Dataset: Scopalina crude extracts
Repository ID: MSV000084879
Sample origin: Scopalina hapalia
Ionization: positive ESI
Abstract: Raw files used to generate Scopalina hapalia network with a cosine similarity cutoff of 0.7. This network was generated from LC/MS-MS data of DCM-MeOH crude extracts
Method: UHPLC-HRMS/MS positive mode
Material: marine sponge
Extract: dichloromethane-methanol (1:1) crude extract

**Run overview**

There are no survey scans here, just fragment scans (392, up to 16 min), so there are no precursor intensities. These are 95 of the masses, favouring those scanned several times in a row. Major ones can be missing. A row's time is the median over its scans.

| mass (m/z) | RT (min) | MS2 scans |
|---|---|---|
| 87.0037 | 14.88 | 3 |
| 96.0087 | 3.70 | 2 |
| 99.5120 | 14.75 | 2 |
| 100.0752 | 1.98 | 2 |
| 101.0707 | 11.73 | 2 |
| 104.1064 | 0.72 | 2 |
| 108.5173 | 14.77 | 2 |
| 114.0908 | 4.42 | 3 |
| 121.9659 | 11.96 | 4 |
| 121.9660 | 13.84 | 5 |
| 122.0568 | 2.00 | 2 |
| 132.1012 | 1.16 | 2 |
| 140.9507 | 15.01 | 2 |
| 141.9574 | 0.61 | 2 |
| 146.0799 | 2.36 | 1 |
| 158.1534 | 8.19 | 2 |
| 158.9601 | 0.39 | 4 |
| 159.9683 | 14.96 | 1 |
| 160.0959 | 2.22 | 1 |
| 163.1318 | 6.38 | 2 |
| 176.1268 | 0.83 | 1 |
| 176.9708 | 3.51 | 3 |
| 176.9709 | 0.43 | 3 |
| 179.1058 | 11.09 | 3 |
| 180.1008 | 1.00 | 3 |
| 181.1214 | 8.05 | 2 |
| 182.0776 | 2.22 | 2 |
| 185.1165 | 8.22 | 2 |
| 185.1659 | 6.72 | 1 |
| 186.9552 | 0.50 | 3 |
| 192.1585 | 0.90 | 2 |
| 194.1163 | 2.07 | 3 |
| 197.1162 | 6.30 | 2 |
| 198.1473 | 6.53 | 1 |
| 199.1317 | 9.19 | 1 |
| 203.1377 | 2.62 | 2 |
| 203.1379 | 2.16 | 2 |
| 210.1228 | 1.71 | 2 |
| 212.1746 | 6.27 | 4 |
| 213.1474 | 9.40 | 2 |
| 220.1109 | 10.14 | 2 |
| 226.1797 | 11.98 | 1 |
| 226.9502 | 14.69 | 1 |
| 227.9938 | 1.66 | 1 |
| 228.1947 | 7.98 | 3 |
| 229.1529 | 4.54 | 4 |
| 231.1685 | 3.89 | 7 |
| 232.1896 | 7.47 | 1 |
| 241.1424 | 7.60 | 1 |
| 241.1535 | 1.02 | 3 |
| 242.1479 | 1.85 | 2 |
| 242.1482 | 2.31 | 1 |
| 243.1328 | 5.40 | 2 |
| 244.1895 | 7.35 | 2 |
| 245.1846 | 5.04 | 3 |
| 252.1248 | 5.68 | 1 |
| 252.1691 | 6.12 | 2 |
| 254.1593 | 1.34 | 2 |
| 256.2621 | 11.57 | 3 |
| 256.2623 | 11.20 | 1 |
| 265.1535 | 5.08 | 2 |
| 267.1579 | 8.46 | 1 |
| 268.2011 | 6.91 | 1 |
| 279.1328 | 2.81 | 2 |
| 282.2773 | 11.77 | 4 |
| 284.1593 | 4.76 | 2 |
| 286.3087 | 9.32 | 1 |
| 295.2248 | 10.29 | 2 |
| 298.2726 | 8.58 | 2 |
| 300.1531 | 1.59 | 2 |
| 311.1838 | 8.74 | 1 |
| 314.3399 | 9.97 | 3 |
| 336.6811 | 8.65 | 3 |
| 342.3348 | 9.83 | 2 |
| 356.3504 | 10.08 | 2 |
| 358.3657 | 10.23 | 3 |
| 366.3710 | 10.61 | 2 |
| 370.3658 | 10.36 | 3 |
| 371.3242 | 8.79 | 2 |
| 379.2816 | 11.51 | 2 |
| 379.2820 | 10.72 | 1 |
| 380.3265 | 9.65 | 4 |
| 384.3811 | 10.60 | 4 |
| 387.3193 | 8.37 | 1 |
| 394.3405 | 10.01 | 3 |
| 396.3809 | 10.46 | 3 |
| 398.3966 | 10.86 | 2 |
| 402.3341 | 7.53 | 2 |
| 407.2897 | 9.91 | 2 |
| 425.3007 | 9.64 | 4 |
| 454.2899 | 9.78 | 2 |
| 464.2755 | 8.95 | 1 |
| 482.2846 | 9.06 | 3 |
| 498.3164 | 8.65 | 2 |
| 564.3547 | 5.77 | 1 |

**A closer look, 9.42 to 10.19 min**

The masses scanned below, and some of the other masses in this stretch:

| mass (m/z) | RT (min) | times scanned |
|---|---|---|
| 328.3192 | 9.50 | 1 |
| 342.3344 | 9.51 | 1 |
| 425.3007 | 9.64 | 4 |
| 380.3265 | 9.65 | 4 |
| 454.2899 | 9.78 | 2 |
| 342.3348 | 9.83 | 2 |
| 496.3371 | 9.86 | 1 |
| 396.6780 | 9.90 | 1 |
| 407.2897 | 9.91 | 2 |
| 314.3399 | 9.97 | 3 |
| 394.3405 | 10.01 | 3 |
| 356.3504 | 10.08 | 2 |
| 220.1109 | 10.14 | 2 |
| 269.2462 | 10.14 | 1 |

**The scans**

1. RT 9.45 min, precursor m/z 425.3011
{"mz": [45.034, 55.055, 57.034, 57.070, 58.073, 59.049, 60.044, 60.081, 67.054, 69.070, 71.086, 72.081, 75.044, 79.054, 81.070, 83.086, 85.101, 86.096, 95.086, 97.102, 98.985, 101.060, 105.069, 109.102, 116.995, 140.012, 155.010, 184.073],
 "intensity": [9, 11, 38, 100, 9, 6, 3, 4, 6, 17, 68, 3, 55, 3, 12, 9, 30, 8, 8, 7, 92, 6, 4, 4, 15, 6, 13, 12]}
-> A weak lead: LPA O-18:0, C21H45O6P, [M+H]+.
Peaks: 155.010: C3H8O5P+; 109.102: C8H13+; 105.069: C8H9+; 101.060: C5H9O2+; 98.985: H4O4P+; 97.102: C7H13+; 95.086: C7H11+; 85.101: C6H13+; 83.086: C6H11+; 81.070: C6H9+; 75.044: C3H7O2+; 71.086: C5H11+; 69.070: C5H9+; 67.054: C5H7+; 59.049: C3H7O+; 57.070: C4H9+; 57.034: C3H5O+; 55.055: C4H7+; 45.034: C2H5O+

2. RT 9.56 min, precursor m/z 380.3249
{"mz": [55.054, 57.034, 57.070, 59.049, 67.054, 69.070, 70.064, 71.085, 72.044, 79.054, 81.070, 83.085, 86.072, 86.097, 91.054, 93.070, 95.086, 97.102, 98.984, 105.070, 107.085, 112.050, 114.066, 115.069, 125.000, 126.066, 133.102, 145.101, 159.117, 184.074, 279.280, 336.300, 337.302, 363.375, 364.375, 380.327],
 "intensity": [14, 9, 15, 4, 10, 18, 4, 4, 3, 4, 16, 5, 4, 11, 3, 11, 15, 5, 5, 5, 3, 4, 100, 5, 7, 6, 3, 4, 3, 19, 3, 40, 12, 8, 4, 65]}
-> C22H42N3O2+; most likely C22H41N3O2 as [M+H]+. No structure assigned. A better scan would help confirm this.
Peaks: 380.327: C22H42N3O2+ precursor; 336.300: C20H38N3O+ (C2H4O lost); 126.066: C5H8N3O+; 114.066: C4H8N3O+; 112.050: C4H6N3O+; 105.070: C8H9+; 97.102: C7H13+; 95.086: C7H11+; 93.070: C7H9+; 86.097: C5H12N+; 83.085: C6H11+; 81.070: C6H9+; 79.054: C6H7+; 71.085: C5H11+; 69.070: C5H9+; 67.054: C5H7+; 57.070: C4H9+; 57.034: C3H5O+; 55.054: C4H7+

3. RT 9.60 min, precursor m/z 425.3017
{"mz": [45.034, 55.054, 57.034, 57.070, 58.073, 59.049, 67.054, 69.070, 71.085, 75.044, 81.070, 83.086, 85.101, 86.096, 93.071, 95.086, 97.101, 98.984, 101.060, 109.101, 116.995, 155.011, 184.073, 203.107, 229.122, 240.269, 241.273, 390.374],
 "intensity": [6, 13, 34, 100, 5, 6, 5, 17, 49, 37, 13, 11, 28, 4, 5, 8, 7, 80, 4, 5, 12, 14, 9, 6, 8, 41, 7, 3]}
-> Likely the lipid LPA O-18:0 (C21H45O6P, [M+H]+).
Peaks: 155.011: C3H8O5P+; 109.101: C8H13+; 98.984: H4O4P+; 97.101: C7H13+; 95.086: C7H11+; 93.071: C7H9+; 85.101: C6H13+; 83.086: C6H11+; 81.070: C6H9+; 75.044: C3H7O2+; 71.085: C5H11+; 69.070: C5H9+; 67.054: C5H7+; 59.049: C3H7O+; 57.070: C4H9+; 57.034: C3H5O+; 55.054: C4H7+; 45.034: C2H5O+

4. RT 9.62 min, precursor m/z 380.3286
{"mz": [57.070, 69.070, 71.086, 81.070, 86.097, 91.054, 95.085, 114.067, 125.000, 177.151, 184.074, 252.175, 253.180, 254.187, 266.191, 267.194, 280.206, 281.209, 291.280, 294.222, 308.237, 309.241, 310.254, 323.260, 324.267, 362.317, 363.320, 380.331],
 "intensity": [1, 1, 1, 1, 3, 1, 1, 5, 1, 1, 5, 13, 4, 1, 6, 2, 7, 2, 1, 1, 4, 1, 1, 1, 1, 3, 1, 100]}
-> Candidate ion formulas, none certain: C27H42N+, score 0.75. Assuming C27H42N+: fragments: 310.254 C22H32N+, 308.237 C22H30N+, 294.222 C21H28N+, 280.206 C20H26N+, 266.191 C19H24N+, 252.175 C18H22N+, 95.085 C7H11+, 91.054 C7H7+, 86.097 C5H12N+, 81.070 C6H9+, 71.086 C5H11+, 69.070 C5H9+, 57.070 C4H9+.

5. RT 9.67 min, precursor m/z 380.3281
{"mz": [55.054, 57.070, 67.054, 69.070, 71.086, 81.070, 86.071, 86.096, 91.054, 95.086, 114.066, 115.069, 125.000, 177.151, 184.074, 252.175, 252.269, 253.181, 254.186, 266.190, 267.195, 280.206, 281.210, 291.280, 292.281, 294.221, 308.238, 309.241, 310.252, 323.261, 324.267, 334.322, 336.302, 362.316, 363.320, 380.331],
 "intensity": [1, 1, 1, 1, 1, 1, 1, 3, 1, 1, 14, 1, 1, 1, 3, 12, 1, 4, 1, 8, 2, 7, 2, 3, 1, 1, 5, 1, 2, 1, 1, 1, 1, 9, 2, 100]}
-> By mass alone: 114.066 C4H8N3O+, 95.086 C7H11+, 91.054 C7H7+, 86.096 C5H12N+, 86.071 C3H8N3+, 81.070 C6H9+, 69.070 C5H9+, 57.070 C4H9+.

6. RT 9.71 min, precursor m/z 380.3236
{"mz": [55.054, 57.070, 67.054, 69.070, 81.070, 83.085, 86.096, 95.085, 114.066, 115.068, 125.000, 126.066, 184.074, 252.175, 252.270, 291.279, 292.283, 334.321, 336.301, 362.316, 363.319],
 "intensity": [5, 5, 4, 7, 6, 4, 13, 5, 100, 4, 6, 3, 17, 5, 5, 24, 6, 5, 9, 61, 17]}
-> Losses from the precursor: H2O to 362.316. Candidate ion formulas, none certain: C22H42N3O2+, score 0.90. If right, neutral C22H41N3O2, [M+H]+. Assuming C22H42N3O2+: assigned product ions: 362.316 C22H40N3O+, 336.301 C20H38N3O+, 334.321 C21H40N3+, 291.279 C19H35N2+, 252.270 C17H34N+, 114.066 C4H8N3O+, 95.085 C7H11+, 86.096 C5H12N+, 83.085 C6H11+, 81.070 C6H9+, 69.070 C5H9+, 57.070 C4H9+, 55.054 C4H7+.

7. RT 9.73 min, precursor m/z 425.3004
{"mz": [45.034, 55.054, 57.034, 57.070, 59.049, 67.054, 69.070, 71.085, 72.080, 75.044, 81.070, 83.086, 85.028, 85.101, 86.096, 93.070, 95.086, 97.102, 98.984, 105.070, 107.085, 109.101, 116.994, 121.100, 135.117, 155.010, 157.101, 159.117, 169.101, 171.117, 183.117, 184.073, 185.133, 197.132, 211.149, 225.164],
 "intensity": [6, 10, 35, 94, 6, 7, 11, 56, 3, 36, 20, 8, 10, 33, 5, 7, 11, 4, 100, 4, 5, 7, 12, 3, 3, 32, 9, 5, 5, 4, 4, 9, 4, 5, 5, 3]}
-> Likely the lipid LPA O-18:0 (C21H45O6P, [M+H]+).
Peaks: 211.149: C16H19+; 197.132: C15H17+; 183.117: C14H15+; 169.101: C13H13+; 159.117: C12H15+; 157.101: C12H13+; 155.010: C3H8O5P+; 109.101: C8H13+; 107.085: C8H11+; 105.070: C8H9+; 98.984: H4O4P+; 97.102: C7H13+; 95.086: C7H11+; 93.070: C7H9+; 85.101: C6H13+; 85.028: C4H5O2+; 83.086: C6H11+; 81.070: C6H9+; 75.044: C3H7O2+; 71.085: C5H11+; 69.070: C5H9+; 67.054: C5H7+; 59.049: C3H7O+; 57.070: C4H9+; 57.034: C3H5O+; 55.054: C4H7+; 45.034: C2H5O+

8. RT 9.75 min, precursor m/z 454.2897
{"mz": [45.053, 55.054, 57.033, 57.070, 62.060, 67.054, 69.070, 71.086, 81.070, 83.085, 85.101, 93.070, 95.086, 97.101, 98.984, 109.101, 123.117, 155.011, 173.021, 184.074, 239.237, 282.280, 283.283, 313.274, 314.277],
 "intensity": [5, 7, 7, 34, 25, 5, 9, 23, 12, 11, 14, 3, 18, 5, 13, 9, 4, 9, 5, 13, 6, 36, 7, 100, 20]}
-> Ion formula C21H45NO7P+; adduct and structure open.
Peaks: 313.274: C19H37O3+ (C2H8NO4P lost); 282.280: C18H36NO+ (C3H9O6P lost); 239.237: C16H31O+; 184.074: C5H15NO4P+; 173.021: C3H10O6P+; 155.011: C3H8O5P+; 109.101: C8H13+; 98.984: H4O4P+; 97.101: C7H13+; 95.086: C7H11+; 85.101: C6H13+; 83.085: C6H11+; 81.070: C6H9+; 71.086: C5H11+; 69.070: C5H9+; 67.054: C5H7+; 62.060: C2H8NO+; 57.070: C4H9+; 57.033: C3H5O+; 55.054: C4H7+

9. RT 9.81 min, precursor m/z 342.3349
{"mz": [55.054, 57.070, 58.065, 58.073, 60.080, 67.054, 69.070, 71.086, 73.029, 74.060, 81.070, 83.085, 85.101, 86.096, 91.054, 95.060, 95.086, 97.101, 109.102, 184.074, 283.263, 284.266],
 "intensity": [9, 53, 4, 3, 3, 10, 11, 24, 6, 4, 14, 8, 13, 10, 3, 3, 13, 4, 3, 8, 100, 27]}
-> Tentatively hexadecanoylcholine, CCCCCCCCCCCCCCCC(=O)OCC[N+](C)(C)C or a related isomer (C21H44NO2, [M]+). Likely class: Organonitrogen compounds.
Peaks: 283.263: C18H35O2+ (C3H9N lost); 97.101: C7H13+; 95.086: C7H11+; 86.096: C5H12N+; 85.101: C6H13+; 83.085: C6H11+; 81.070: C6H9+; 74.060: C3H8NO+; 73.029: C3H5O2+; 71.086: C5H11+; 69.070: C5H9+; 67.054: C5H7+; 57.070: C4H9+; 55.054: C4H7+

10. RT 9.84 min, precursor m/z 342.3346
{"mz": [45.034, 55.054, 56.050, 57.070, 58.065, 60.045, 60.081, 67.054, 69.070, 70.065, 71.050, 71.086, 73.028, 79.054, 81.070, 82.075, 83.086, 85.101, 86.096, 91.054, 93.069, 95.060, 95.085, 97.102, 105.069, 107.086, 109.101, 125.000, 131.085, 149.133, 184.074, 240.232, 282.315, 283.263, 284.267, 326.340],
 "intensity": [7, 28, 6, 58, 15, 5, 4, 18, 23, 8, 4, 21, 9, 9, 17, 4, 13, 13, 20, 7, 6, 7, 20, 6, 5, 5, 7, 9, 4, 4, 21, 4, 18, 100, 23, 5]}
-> Best ion formula, uncertain: C21H44NO2+.
Peaks: 283.263: C18H35O2+ (C3H9N lost); 282.315: C19H40N+ (C2H4O2 lost); 109.101: C8H13+; 107.086: C8H11+; 105.069: C8H9+; 97.102: C7H13+; 95.085: C7H11+; 93.069: C7H9+; 91.054: C7H7+; 86.096: C5H12N+; 85.101: C6H13+; 83.086: C6H11+; 81.070: C6H9+; 79.054: C6H7+; 73.028: C3H5O2+; 71.086: C5H11+; 71.050: C4H7O+; 70.065: C4H8N+; 69.070: C5H9+; 67.054: C5H7+; 60.081: C3H10N+; 60.045: C2H6NO+; 58.065: C3H8N+; 57.070: C4H9+; 56.050: C3H6N+; 55.054: C4H7+; 45.034: C2H5O+

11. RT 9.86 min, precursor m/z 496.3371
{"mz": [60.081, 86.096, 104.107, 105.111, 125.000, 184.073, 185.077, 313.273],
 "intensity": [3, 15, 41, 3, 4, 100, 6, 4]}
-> Level 3: LPC 16:0 | C24H50NO7P | [M+H]+. Branching and the place of the chain on the backbone are not determined.
Peaks: 313.273: C19H37O3+ (C5H14NO4P lost); 184.073: C5H15NO4P+; 125.000: C2H6O4P+; 104.107: C5H14NO+; 86.096: C5H12N+

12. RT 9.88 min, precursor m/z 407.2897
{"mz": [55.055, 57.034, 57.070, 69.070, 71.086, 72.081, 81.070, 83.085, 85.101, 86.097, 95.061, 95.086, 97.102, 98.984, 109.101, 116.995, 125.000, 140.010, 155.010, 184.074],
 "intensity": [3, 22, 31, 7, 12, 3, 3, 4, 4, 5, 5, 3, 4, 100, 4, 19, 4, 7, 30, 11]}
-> C21H44O5P+; most likely C21H43O5P as [M+H]+. No structure assigned. Likely class: Organic phosphoric acids and derivatives.
Peaks: 155.010: C3H8O5P+; 125.000: C2H6O4P+; 98.984: H4O4P+; 83.085: C6H11+; 71.086: C5H11+; 69.070: C5H9+; 57.070: C4H9+; 57.034: C3H5O+
Structure candidates for C21H43O5P [M+H]+, most likely first: 0.24 CCCCCCCCCCCCCCCCCCOCC1COP(=O)(O)O1; 0.05 CCCCCCCCCCCCCCCCCCOP1(=O)OCC(CO)O1 (in silico); 0.71 none of these

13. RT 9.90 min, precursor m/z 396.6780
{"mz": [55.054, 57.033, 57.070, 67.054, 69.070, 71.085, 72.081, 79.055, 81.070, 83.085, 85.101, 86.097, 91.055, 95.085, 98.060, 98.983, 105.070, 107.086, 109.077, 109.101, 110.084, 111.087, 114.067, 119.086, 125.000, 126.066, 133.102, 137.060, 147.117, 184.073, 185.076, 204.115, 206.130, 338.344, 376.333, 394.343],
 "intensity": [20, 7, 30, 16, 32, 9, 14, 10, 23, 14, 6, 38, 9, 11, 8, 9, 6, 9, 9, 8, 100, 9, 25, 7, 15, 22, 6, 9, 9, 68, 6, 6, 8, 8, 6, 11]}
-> By mass alone: 147.117 C11H15+, 133.102 C10H13+, 126.066 C5H8N3O+, 119.086 C9H11+, 109.101 C8H13+, 107.086 C8H11+, 105.070 C8H9+, 98.060 C5H8NO+, 95.085 C7H11+, 86.097 C5H12N+, 85.101 C6H13+, 83.085 C6H11+, 81.070 C6H9+, 79.055 C6H7+, 72.081 C4H10N+, 71.085 C5H11+, 69.070 C5H9+, 67.054 C5H7+, 57.070 C4H9+, 57.033 C3H5O+, 55.054 C4H7+.

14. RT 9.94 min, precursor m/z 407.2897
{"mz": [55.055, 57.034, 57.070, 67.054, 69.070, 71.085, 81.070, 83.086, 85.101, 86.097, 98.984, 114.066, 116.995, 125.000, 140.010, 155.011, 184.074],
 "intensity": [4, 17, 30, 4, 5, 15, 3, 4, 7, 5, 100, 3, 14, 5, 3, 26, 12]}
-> C21H44O5P+; most likely C21H43O5P as [M+H]+. No structure assigned. Likely class: Organic phosphoric acids and derivatives.
Peaks: 155.011: C3H8O5P+; 125.000: C2H6O4P+; 98.984: H4O4P+; 85.101: C6H13+; 71.085: C5H11+; 69.070: C5H9+; 57.070: C4H9+; 57.034: C3H5O+
Structure candidates for C21H43O5P [M+H]+, most likely first: 0.25 CCCCCCCCCCCCCCCCCCOCC1COP(=O)(O)O1; 0.05 CCCCCCCCCCCCCCCCCCOP1(=O)OCC(CO)O1 (in silico); 0.70 none of these

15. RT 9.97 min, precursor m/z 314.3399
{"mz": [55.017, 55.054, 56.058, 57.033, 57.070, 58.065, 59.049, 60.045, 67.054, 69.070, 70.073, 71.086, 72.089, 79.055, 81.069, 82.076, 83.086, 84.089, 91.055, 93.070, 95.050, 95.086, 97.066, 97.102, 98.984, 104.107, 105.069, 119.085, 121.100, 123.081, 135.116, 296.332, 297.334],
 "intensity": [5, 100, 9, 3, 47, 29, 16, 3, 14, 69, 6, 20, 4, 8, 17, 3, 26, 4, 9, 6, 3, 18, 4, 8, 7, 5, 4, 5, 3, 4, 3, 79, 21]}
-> C20H44NO+; most likely C20H43NO as [M+H]+. No structure assigned.
Peaks: 296.332: C20H42N+ (H2O lost); 104.107: C5H14NO+; 97.102: C7H13+; 95.086: C7H11+; 83.086: C6H11+; 81.069: C6H9+; 71.086: C5H11+; 69.070: C5H9+; 67.054: C5H7+; 59.049: C3H7O+; 58.065: C3H8N+; 57.070: C4H9+; 55.054: C4H7+

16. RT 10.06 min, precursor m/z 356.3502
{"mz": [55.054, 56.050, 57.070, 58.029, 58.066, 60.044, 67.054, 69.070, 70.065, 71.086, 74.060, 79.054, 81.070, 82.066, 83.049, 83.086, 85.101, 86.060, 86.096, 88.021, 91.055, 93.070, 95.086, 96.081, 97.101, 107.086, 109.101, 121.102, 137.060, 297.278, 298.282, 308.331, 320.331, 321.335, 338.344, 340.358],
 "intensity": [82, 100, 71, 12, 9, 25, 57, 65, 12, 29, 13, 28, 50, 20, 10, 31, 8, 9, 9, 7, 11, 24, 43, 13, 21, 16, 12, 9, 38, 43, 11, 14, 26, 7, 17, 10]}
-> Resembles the [M+H]+ spectrum of SPB 18:1;O2 (m/z 300.2897); the precursor differs by +C4H8. (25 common, 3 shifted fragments) So [M+H]+ of C22H45NO2. Likely change: C4H8 more (longer chain). The scaffold is a hypothesis.
Peaks: 109.101: C8H13+; 107.086: C8H11+; 97.101: C7H13+; 96.081: C6H10N+; 95.086: C7H11+; 93.070: C7H9+; 91.055: C7H7+; 86.060: C4H8NO+; 85.101: C6H13+; 83.086: C6H11+; 83.049: C5H7O+; 82.066: C5H8N+; 81.070: C6H9+; 79.054: C6H7+; 71.086: C5H11+; 70.065: C4H8N+; 69.070: C5H9+; 67.054: C5H7+; 60.044: C2H6NO+; 58.029: C2H4NO+; 57.070: C4H9+; 56.050: C3H6N+; 55.054: C4H7+

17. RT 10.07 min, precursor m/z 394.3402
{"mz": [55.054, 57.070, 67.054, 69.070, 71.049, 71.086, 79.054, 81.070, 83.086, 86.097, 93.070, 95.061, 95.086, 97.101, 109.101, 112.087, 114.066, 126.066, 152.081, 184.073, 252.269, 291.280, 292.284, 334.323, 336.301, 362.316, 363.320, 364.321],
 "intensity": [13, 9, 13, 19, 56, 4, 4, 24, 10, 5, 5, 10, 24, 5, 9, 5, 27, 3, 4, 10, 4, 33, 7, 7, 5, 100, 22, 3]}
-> Best ion formula, uncertain: C23H44N3O2+.
Peaks: 362.316: C22H40N3O+ (CH4O lost); 336.301: C20H38N3O+ (C3H6O lost); 334.323: C21H40N3+ (C2H4O2 lost); 291.280: C19H35N2+ (C4H9NO2 lost); 252.269: C17H34N+ (C6H10N2O2 lost); 152.081: C7H10N3O+; 114.066: C4H8N3O+; 112.087: C5H10N3+; 109.101: C8H13+; 97.101: C7H13+; 95.086: C7H11+; 95.061: C5H7N2+; 93.070: C7H9+; 86.097: C5H12N+; 83.086: C6H11+; 81.070: C6H9+; 71.049: C4H7O+; 69.070: C5H9+; 67.054: C5H7+; 57.070: C4H9+; 55.054: C4H7+

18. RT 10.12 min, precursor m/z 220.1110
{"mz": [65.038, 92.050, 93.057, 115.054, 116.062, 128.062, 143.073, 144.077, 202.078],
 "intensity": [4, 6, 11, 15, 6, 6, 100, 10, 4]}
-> N-Phenyl-1-naphthylamine, C16H13N, [M+H]+, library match (level 2). SMILES c1ccc(Nc2cccc3ccccc23)cc1 The spectrum does not separate it from N-Phenyl-2-naphthylamine (c1ccc(Nc2ccc3ccccc3c2)cc1).
Peaks: 143.073: C10H9N+•; 115.054: C9H7+ (C7H7N lost); 93.057: C6H7N+•; 92.050: C6H6N+ (C10H8 lost); 65.038: C5H5+ (C11H9N lost)

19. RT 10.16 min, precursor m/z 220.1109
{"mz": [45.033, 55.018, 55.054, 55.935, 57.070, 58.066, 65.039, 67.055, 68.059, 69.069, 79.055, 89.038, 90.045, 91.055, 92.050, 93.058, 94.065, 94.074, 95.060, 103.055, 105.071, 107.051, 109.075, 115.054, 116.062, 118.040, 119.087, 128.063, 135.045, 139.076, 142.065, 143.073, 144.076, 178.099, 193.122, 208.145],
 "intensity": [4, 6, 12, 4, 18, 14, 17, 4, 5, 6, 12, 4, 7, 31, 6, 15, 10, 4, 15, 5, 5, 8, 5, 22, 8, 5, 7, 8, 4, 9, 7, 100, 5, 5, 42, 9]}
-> Tentatively N-Phenyl-1-naphthylamine, c1ccc(Nc2cccc3ccccc23)cc1 (C16H13N, [M+H]+).
Peaks: 143.073: C10H9N+•; 142.065: C10H8N+ (C6H6 lost); 115.054: C9H7+ (C7H7N lost); 105.071: C8H9+ (C8H5N lost); 103.055: C8H7+ (C8H7N lost); 94.065: C6H8N+ (C10H6 lost); 93.058: C6H7N+•; 92.050: C6H6N+ (C10H8 lost); 91.055: C7H7+ (C9H7N lost); 79.055: C6H7+ (C10H7N lost); 67.055: C5H7+ (C11H7N lost); 65.039: C5H5+ (C11H9N lost); 55.054: C4H7+ (C12H7N lost)
Structure candidates for C16H13N [M+H]+, most likely first: 0.58 N-Phenyl-1-naphthylamine, c1ccc(Nc2cccc3ccccc23)cc1; 0.37 N-Phenyl-2-naphthylamine, c1ccc(Nc2ccc3ccccc3c2)cc1; 0.05 none of these

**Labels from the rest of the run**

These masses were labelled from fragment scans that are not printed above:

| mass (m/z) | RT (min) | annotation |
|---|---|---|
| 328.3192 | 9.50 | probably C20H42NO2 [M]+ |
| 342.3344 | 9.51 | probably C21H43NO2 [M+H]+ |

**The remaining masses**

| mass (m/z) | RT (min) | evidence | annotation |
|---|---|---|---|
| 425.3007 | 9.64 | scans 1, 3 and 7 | likely LPA O-18:0, C21H45O6P [M+H]+ |
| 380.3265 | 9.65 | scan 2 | probably C22H41N3O2 [M+H]+ |
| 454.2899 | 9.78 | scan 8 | C21H45NO7P+ |
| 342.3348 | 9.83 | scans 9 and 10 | tentatively hexadecanoylcholine or an isomer, C21H44NO2 [M]+ |
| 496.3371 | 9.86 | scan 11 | LPC 16:0, C24H50NO7P [M+H]+ |
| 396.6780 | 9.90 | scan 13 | not assigned |
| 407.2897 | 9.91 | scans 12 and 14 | probably C21H43O5P [M+H]+ |
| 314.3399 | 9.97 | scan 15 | probably C20H43NO [M+H]+ |
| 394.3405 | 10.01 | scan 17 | tentatively C23H44N3O2+ |
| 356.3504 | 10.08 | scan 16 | probably C22H45NO2 [M+H]+ |
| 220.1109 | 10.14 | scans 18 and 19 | putatively N-Phenyl-1-naphthylamine or an isomer, C16H13N [M+H]+, usually a lab contaminant |
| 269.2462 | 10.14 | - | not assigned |